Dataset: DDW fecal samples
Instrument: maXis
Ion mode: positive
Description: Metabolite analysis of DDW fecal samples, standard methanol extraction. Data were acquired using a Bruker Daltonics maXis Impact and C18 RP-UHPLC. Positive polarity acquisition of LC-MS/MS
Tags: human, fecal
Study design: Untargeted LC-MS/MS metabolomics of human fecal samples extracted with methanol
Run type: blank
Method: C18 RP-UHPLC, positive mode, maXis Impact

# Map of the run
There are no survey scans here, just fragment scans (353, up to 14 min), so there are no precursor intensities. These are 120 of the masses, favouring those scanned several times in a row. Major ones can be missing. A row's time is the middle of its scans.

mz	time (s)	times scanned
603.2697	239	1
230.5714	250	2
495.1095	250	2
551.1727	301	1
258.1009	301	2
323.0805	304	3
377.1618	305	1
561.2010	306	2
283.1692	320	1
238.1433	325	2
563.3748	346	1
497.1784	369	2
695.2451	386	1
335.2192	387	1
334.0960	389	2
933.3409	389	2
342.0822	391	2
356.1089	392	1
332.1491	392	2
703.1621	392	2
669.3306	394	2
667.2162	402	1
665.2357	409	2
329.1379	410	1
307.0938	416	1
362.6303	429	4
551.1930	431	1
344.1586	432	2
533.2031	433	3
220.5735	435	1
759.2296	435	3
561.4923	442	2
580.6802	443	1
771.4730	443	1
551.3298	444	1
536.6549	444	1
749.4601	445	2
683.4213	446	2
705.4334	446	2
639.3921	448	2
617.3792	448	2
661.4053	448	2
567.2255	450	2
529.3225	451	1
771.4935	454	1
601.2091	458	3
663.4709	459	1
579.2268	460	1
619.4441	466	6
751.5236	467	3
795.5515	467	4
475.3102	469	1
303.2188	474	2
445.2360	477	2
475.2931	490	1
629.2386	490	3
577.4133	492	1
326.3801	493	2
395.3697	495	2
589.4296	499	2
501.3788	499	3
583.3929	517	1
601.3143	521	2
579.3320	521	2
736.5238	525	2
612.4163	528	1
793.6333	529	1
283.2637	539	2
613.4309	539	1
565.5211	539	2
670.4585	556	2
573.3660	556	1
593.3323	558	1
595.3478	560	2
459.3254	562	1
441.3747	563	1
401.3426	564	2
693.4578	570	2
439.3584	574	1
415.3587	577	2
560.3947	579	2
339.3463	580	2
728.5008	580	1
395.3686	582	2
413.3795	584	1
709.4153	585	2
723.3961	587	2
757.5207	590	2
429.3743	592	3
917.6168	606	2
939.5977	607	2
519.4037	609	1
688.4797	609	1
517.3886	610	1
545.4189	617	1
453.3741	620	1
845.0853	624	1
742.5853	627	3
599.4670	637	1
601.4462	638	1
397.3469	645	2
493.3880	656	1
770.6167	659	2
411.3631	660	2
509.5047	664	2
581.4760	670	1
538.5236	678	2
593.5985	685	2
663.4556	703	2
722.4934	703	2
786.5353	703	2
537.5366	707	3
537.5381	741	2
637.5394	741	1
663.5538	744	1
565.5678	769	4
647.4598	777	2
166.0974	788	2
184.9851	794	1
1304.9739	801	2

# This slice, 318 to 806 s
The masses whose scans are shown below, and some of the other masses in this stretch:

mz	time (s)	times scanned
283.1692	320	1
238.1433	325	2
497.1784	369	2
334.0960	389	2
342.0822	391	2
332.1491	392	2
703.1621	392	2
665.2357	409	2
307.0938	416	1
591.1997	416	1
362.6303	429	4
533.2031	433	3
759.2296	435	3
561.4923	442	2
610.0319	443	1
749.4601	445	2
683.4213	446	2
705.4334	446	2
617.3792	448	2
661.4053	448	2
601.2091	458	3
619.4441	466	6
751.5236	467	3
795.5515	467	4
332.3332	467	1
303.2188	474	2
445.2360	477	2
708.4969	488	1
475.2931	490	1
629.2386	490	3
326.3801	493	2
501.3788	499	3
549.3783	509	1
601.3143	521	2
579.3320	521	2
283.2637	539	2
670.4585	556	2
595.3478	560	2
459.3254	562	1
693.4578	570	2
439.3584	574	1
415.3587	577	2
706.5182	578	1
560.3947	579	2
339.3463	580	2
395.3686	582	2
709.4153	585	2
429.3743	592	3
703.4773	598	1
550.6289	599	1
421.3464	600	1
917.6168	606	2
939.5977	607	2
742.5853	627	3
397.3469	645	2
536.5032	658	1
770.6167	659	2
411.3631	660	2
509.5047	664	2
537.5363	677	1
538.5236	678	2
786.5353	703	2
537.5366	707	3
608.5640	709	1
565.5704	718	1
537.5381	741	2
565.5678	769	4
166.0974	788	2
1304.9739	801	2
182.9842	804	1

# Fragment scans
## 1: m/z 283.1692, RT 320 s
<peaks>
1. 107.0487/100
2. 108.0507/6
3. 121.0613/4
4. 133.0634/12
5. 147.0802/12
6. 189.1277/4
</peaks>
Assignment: The ion is C19H23O2+. Estimated probability 1.00.
Assigned peaks:
189.1277 C13H17O+ (C6H6O lost)
147.0802 C10H11O+
107.0487 C7H7O+
Possible structures for C19H24O3 [M+H-H2O]+ (probability):
Centrolobol, Oc1ccc(CCCCC(O)CCc2ccc(O)cc2)cc1, p=10%
none of these, p=90%

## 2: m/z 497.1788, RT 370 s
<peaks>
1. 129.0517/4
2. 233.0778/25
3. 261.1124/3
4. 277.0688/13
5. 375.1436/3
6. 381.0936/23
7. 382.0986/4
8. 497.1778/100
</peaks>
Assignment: Ion C25H30NaO9+, likely [M+Na]+ of C25H30O9; structure open. Estimated probability 0.90. Likely class: Benzene and substituted derivatives.
Assigned peaks:
497.1778 C25H30NaO9+ (precursor)
381.0936 C19H18NaO7+
261.1124 C15H17O4+
233.0778 C11H14NaO4+
129.0517 C4H10NaO3+

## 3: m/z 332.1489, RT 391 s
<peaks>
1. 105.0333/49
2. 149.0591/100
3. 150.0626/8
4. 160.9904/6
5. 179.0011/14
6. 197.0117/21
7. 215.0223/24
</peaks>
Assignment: The ion is C18H22NO5+. Estimated probability 0.98. Likely class: Benzene and substituted derivatives.
Assigned peaks:
149.0591 C9H9O2+
105.0333 C7H5O+

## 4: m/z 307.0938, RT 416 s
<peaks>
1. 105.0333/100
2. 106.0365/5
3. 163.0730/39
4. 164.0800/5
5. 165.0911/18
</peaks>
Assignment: The ion is C17H16NaO4+. Estimated probability 0.91.
Assigned peaks:
165.0911 C10H13O2+
105.0333 C7H5O+
Possible structures for C17H16O4 [M+Na]+ (probability):
CC(COC(=O)c1ccccc1)OC(=O)c1ccccc1, p=50%
none of these, p=50%

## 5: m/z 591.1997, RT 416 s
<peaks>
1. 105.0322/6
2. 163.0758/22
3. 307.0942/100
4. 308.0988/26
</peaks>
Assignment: The ion is C34H32NaO8+. Estimated probability 0.99. Likely class: Benzene and substituted derivatives.
Assigned peaks:
307.0942 C17H16NaO4+
163.0758 C10H11O2+
105.0322 C5H6NaO+

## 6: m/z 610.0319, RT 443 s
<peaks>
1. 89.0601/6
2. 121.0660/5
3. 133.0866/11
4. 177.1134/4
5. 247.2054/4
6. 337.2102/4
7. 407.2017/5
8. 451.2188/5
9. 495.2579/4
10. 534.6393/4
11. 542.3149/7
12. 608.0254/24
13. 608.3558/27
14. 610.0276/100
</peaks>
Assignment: Low-mass fragments fit 133.0866 C6H13O3+, 89.0601 C4H9O2+. Often a marker: 133.0866 (polyethylene glycol unit), 89.0601 (polyethylene glycol unit); isomers are possible.

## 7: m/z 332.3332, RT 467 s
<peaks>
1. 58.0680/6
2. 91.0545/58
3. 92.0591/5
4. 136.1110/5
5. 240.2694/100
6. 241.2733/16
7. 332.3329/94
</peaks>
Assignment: [M]+ of C23H42N: Benzyl-dimethyl-tetradecylammonium, CCCCCCCCCCCCCC[N+](C)(C)Cc1ccccc1, or an isomer much like it. Estimated probability 0.96. Likely class: Benzene and substituted derivatives.
Assigned peaks:
332.3329 C23H42N+ (precursor)
240.2694 C16H34N+ (C7H8 lost)
136.1110 C9H14N+
91.0545 C7H7+

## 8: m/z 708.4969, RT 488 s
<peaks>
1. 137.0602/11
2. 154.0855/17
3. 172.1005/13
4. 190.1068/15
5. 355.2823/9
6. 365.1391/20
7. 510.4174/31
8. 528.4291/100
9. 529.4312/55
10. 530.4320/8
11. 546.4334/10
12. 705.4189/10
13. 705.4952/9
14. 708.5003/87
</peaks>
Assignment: Formula candidates: C40H71NO7P+, score 0.33. Mass differences fit C6H12O6 to 528.4291.

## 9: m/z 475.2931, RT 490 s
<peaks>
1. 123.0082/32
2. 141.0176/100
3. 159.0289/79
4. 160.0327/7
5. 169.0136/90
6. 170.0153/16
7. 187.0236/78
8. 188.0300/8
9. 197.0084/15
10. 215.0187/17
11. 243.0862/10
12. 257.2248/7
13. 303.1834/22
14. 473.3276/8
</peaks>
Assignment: Ion C24H43O9+, likely [M+H]+ of C24H42O9; structure open. Estimated probability 0.95. Likely class: Carboxylic acids and derivatives.
Assigned peaks:
257.2248 C19H29+
243.0862 C11H15O6+
215.0187 C8H7O7+
197.0084 C8H5O6+
187.0236 C7H7O6+
169.0136 C7H5O5+
159.0289 C6H7O5+
141.0176 C6H5O4+
Possible structures for C24H42O9 [M+H]+ (probability):
CCCCOC(=O)CC(C(=O)OCCCC)C(C(=O)OCCCC)C(O)C(=O)OCCCC (in silico), p=12%
none of these, p=88%

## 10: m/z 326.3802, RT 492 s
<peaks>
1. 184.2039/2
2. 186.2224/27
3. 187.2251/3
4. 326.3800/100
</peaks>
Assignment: [M]+ of C22H48N: Didecyl-dimethylammonium, CCCCCCCCCC[N+](C)(C)CCCCCCCCCC, or an isomer much like it. Estimated probability 0.96. Likely class: Organonitrogen compounds.
Assigned peaks:
326.3800 C22H48N+ (precursor)
186.2224 C12H28N+

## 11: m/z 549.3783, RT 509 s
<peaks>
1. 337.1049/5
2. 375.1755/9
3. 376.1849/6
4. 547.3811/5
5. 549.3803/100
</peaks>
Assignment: Ion formula probably C32H53O7+. This scan alone may not settle the call.

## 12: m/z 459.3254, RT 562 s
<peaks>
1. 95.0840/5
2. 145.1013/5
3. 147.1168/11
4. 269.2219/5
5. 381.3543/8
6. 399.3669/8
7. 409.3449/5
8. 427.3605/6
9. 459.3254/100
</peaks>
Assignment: The ion is C30H44NaO2+. Another ion of the same compound would help confirm this.

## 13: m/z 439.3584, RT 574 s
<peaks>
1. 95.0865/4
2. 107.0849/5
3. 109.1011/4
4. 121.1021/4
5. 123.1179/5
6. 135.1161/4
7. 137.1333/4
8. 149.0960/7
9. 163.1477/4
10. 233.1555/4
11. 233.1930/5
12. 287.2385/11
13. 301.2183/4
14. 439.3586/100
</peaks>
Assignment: Ion C30H47O2+, likely [M+H]+ of C30H46O2; structure open. Estimated probability 0.84. Likely class: Prenol lipids.
Assigned peaks:
439.3586 C30H47O2+ (precursor)
301.2183 C20H29O2+
287.2385 C20H31O+
163.1477 C12H19+
149.0960 C10H13O+
137.1333 C10H17+
135.1161 C10H15+
123.1179 C9H15+
121.1021 C9H13+
109.1011 C8H13+
107.0849 C8H11+
95.0865 C7H11+
Possible structures for C30H46O2 [M+H]+ (probability):
Olean-12-ene-3,11-dione, CC1(C)CCC2(C)CCC3(C)C(=CC(=O)C4C5(C)CCC(=O)C(C)(C)C5CCC43C)C2C1, p=6%
CC1CCC2(C)CCC3(C)C(=CC(=O)C4C5(C)CCC(=O)C(C)(C)C5CCC43C)C2C1C, p=4%
CC1(CO)CCC2(C)CCC3(C)C(=CC(=O)C4C5(C)CC=CC(C)(C)C5CCC43C)C2C1, p=4%
none of these, p=86%

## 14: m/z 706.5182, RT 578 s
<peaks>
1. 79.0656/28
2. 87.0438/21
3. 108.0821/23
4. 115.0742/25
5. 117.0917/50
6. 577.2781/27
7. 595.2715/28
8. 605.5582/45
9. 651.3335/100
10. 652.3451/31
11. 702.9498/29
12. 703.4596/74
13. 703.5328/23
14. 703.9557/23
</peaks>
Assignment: Low-mass fragments fit 117.0917 C6H13O2+, 87.0438 C4H7O2+.

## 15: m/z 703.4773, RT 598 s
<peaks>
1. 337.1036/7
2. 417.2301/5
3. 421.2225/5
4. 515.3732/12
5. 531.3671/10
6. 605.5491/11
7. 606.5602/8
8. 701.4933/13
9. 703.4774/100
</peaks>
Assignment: Ion formula probably C39H68NaO9+. Another ion of the same compound would help confirm this.

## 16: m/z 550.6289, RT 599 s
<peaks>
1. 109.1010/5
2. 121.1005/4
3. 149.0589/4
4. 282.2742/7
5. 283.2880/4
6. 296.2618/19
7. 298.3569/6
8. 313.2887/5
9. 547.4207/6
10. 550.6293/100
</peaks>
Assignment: Ion formula probably C38H80N+.

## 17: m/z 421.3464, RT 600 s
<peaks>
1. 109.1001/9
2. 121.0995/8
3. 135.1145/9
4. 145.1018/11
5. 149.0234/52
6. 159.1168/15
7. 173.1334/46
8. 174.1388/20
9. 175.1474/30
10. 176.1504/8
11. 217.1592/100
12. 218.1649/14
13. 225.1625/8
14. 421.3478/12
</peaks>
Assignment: The ion is C30H45O+. Estimated probability 0.98.
Assigned peaks:
421.3478 C30H45O+ (precursor)
225.1625 C17H21+
217.1592 C15H21O+
175.1474 C13H19+
173.1334 C13H17+
159.1168 C12H15+
145.1018 C11H13+
109.1001 C8H13+

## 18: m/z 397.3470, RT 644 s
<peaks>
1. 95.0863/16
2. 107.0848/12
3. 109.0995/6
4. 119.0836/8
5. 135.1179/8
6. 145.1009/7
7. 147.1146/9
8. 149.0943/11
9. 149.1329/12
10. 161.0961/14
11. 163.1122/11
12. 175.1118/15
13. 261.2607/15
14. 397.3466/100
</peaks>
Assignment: The ion is C28H45O+. Estimated probability 1.00. Likely class: Steroids and steroid derivatives.
Assigned peaks:
397.3466 C28H45O+ (precursor)
175.1118 C12H15O+
163.1122 C11H15O+
161.0961 C11H13O+
149.1329 C11H17+
145.1009 C11H13+
135.1179 C10H15+
107.0848 C8H11+
95.0863 C7H11+

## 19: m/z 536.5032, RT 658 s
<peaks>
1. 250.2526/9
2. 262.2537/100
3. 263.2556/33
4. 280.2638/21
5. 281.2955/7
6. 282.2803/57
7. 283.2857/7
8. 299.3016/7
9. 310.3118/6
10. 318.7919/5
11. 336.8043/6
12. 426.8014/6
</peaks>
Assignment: Tentatively the lipid Cer 34:2;O2 (C34H65NO3, [M+H]+). Estimated probability 0.52.
Assigned peaks:
310.3118 C20H40NO+
282.2803 C18H36NO+
280.2638 C18H34NO+
262.2537 C18H32N+
250.2526 C17H32N+

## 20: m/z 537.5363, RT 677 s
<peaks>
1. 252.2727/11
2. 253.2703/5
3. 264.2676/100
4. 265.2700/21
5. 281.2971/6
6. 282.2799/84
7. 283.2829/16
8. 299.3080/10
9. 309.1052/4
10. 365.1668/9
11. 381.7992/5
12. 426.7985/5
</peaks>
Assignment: The ion is C34H69N2O2+. Another ion of the same compound would help confirm this. Estimated probability 0.95.
Assigned peaks:
282.2799 C18H36NO+
281.2971 C18H37N2+
264.2676 C18H34N+

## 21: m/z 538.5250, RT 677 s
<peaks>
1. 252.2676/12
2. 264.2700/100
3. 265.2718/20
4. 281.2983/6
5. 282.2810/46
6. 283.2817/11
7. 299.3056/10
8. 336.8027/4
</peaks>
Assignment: Likely the lipid Cer 34:1;O2 (C34H67NO3, [M+H]+). Estimated probability 0.78.
Assigned peaks:
282.2810 C18H36NO+
264.2700 C18H34N+
252.2676 C17H34N+

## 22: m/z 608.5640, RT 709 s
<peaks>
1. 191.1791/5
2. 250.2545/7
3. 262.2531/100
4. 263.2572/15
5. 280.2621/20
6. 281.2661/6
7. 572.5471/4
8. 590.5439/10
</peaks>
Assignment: Ion C38H74NO4+, likely [M+H]+ of C38H73NO4; structure open. Estimated probability 0.97.
Assigned peaks:
280.2621 C18H34NO+
262.2531 C18H32N+
250.2545 C17H32N+
191.1791 C14H23+

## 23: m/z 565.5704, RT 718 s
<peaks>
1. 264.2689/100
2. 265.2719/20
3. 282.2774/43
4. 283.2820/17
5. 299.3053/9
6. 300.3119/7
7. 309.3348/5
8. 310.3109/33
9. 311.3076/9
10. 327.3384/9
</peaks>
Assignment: Formula candidates: C36H73N2O2+, score 0.23.

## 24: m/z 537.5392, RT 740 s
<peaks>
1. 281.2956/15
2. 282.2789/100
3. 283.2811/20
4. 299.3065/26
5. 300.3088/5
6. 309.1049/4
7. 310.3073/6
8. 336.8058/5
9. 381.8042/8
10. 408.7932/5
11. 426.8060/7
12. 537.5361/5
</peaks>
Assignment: Ion C34H69N2O2+, likely [M+H]+ of C34H68N2O2; structure open. Estimated probability 0.98. Likely class: Fatty Acyls.
Assigned peaks:
537.5361 C34H69N2O2+ (precursor)
299.3065 C18H39N2O+
282.2789 C18H36NO+
281.2956 C18H37N2+
Possible structures for C34H68N2O2 [M+H]+ (probability):
N-[2-(hexadecanoylamino)ethyl]hexadecanamide, CCCCCCCCCCCCCCCC(=O)NCCNC(=O)CCCCCCCCCCCCCCC, p=55%
none of these, p=45%

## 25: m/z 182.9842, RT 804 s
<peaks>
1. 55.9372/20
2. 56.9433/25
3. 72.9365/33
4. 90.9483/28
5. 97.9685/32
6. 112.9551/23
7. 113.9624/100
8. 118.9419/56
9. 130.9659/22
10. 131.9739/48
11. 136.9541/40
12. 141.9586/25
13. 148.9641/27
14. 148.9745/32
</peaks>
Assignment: Reads as inorganic or metal-containing ion. Estimated probability 0.80.

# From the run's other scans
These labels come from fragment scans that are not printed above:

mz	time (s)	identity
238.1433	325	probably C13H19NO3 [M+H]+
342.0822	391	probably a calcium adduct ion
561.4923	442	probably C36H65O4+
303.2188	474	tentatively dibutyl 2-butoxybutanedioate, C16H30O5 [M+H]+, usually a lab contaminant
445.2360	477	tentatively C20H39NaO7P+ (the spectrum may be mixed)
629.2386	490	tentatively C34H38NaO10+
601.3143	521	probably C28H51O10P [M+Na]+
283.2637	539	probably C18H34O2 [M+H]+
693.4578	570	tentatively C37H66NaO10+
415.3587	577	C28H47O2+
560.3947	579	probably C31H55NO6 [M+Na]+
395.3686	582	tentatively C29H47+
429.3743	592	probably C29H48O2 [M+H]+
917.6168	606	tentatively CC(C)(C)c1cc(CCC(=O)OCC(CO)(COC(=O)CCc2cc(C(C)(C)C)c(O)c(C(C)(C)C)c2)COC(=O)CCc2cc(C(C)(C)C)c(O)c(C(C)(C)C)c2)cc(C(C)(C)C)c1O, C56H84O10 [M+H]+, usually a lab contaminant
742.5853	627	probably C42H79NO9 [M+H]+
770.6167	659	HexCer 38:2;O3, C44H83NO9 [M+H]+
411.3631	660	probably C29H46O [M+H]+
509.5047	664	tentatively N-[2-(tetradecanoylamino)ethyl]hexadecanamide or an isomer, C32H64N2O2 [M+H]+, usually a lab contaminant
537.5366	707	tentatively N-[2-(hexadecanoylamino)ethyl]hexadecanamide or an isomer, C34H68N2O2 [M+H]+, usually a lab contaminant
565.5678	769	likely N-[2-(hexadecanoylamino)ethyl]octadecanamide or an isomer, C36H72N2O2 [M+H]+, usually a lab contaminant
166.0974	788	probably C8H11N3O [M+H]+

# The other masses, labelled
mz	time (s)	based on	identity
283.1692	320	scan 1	C19H23O2+
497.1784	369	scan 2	probably C25H30O9 [M+Na]+
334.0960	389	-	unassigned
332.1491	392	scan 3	C18H22NO5+
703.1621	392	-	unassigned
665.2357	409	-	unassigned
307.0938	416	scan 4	C17H16NaO4+
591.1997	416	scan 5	C34H32NaO8+
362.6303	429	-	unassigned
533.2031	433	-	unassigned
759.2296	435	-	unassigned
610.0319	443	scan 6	unassigned
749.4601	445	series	probably an ethoxylated polymer, in a series with steps of C2H4O
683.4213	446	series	probably an ethoxylated polymer, in a series with steps of C2H4O
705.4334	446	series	probably an ethoxylated polymer, in a series with steps of C2H4O
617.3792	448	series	probably an ethoxylated polymer, in a series with steps of C2H4O
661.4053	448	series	probably an ethoxylated polymer, in a series with steps of C2H4O
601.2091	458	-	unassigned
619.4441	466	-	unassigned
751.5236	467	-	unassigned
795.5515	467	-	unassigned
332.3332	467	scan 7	Benzyl-dimethyl-tetradecylammonium or an isomer, C23H42N [M]+, usually a lab contaminant
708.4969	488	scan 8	unassigned
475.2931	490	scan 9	probably C24H42O9 [M+H]+
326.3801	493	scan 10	Didecyl-dimethylammonium or an isomer, C22H48N [M]+, usually a lab contaminant
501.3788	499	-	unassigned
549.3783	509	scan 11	tentatively C32H53O7+
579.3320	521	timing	probably [M+H]+ of the molecule that gives 601.3143 (C28H51O10P)
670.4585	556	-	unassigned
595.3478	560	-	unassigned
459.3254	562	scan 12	probably C30H44NaO2+
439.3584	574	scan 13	probably C30H46O2 [M+H]+
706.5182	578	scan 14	unassigned
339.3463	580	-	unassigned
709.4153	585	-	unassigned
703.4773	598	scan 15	tentatively C39H68NaO9+
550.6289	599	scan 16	tentatively C38H80N+
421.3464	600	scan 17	C30H45O+
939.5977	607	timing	probably [M+Na]+ of the molecule that gives 917.6168 (C56H84O10), usually a lab contaminant
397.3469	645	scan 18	C28H45O+
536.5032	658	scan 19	tentatively Cer 34:2;O2, C34H65NO3 [M+H]+
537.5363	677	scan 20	probably C34H69N2O2+
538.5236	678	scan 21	likely Cer 34:1;O2, C34H67NO3 [M+H]+
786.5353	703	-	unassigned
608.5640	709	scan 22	probably C38H73NO4 [M+H]+
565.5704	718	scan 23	unassigned
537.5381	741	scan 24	probably C34H68N2O2 [M+H]+
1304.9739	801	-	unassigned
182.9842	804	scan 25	probably an inorganic or metal-containing ion

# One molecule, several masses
- At 521 s, 2 masses probably come from one molecule, C28H51O10P: 601.3143 [M+Na]+ and 579.3320 [M+H]+.
- At 606 s, 2 masses probably come from one molecule, tentatively CC(C)(C)c1cc(CCC(=O)OCC(CO)(COC(=O)CCc2cc(C(C)(C)C)c(O)c(C(C)(C)C)c2)COC(=O)CCc2cc(C(C)(C)C)c(O)c(C(C)(C)C)c2)cc(C(C)(C)C)c1O (C56H84O10), usually a lab contaminant: 917.6168 [M+H]+ and 939.5977 [M+Na]+.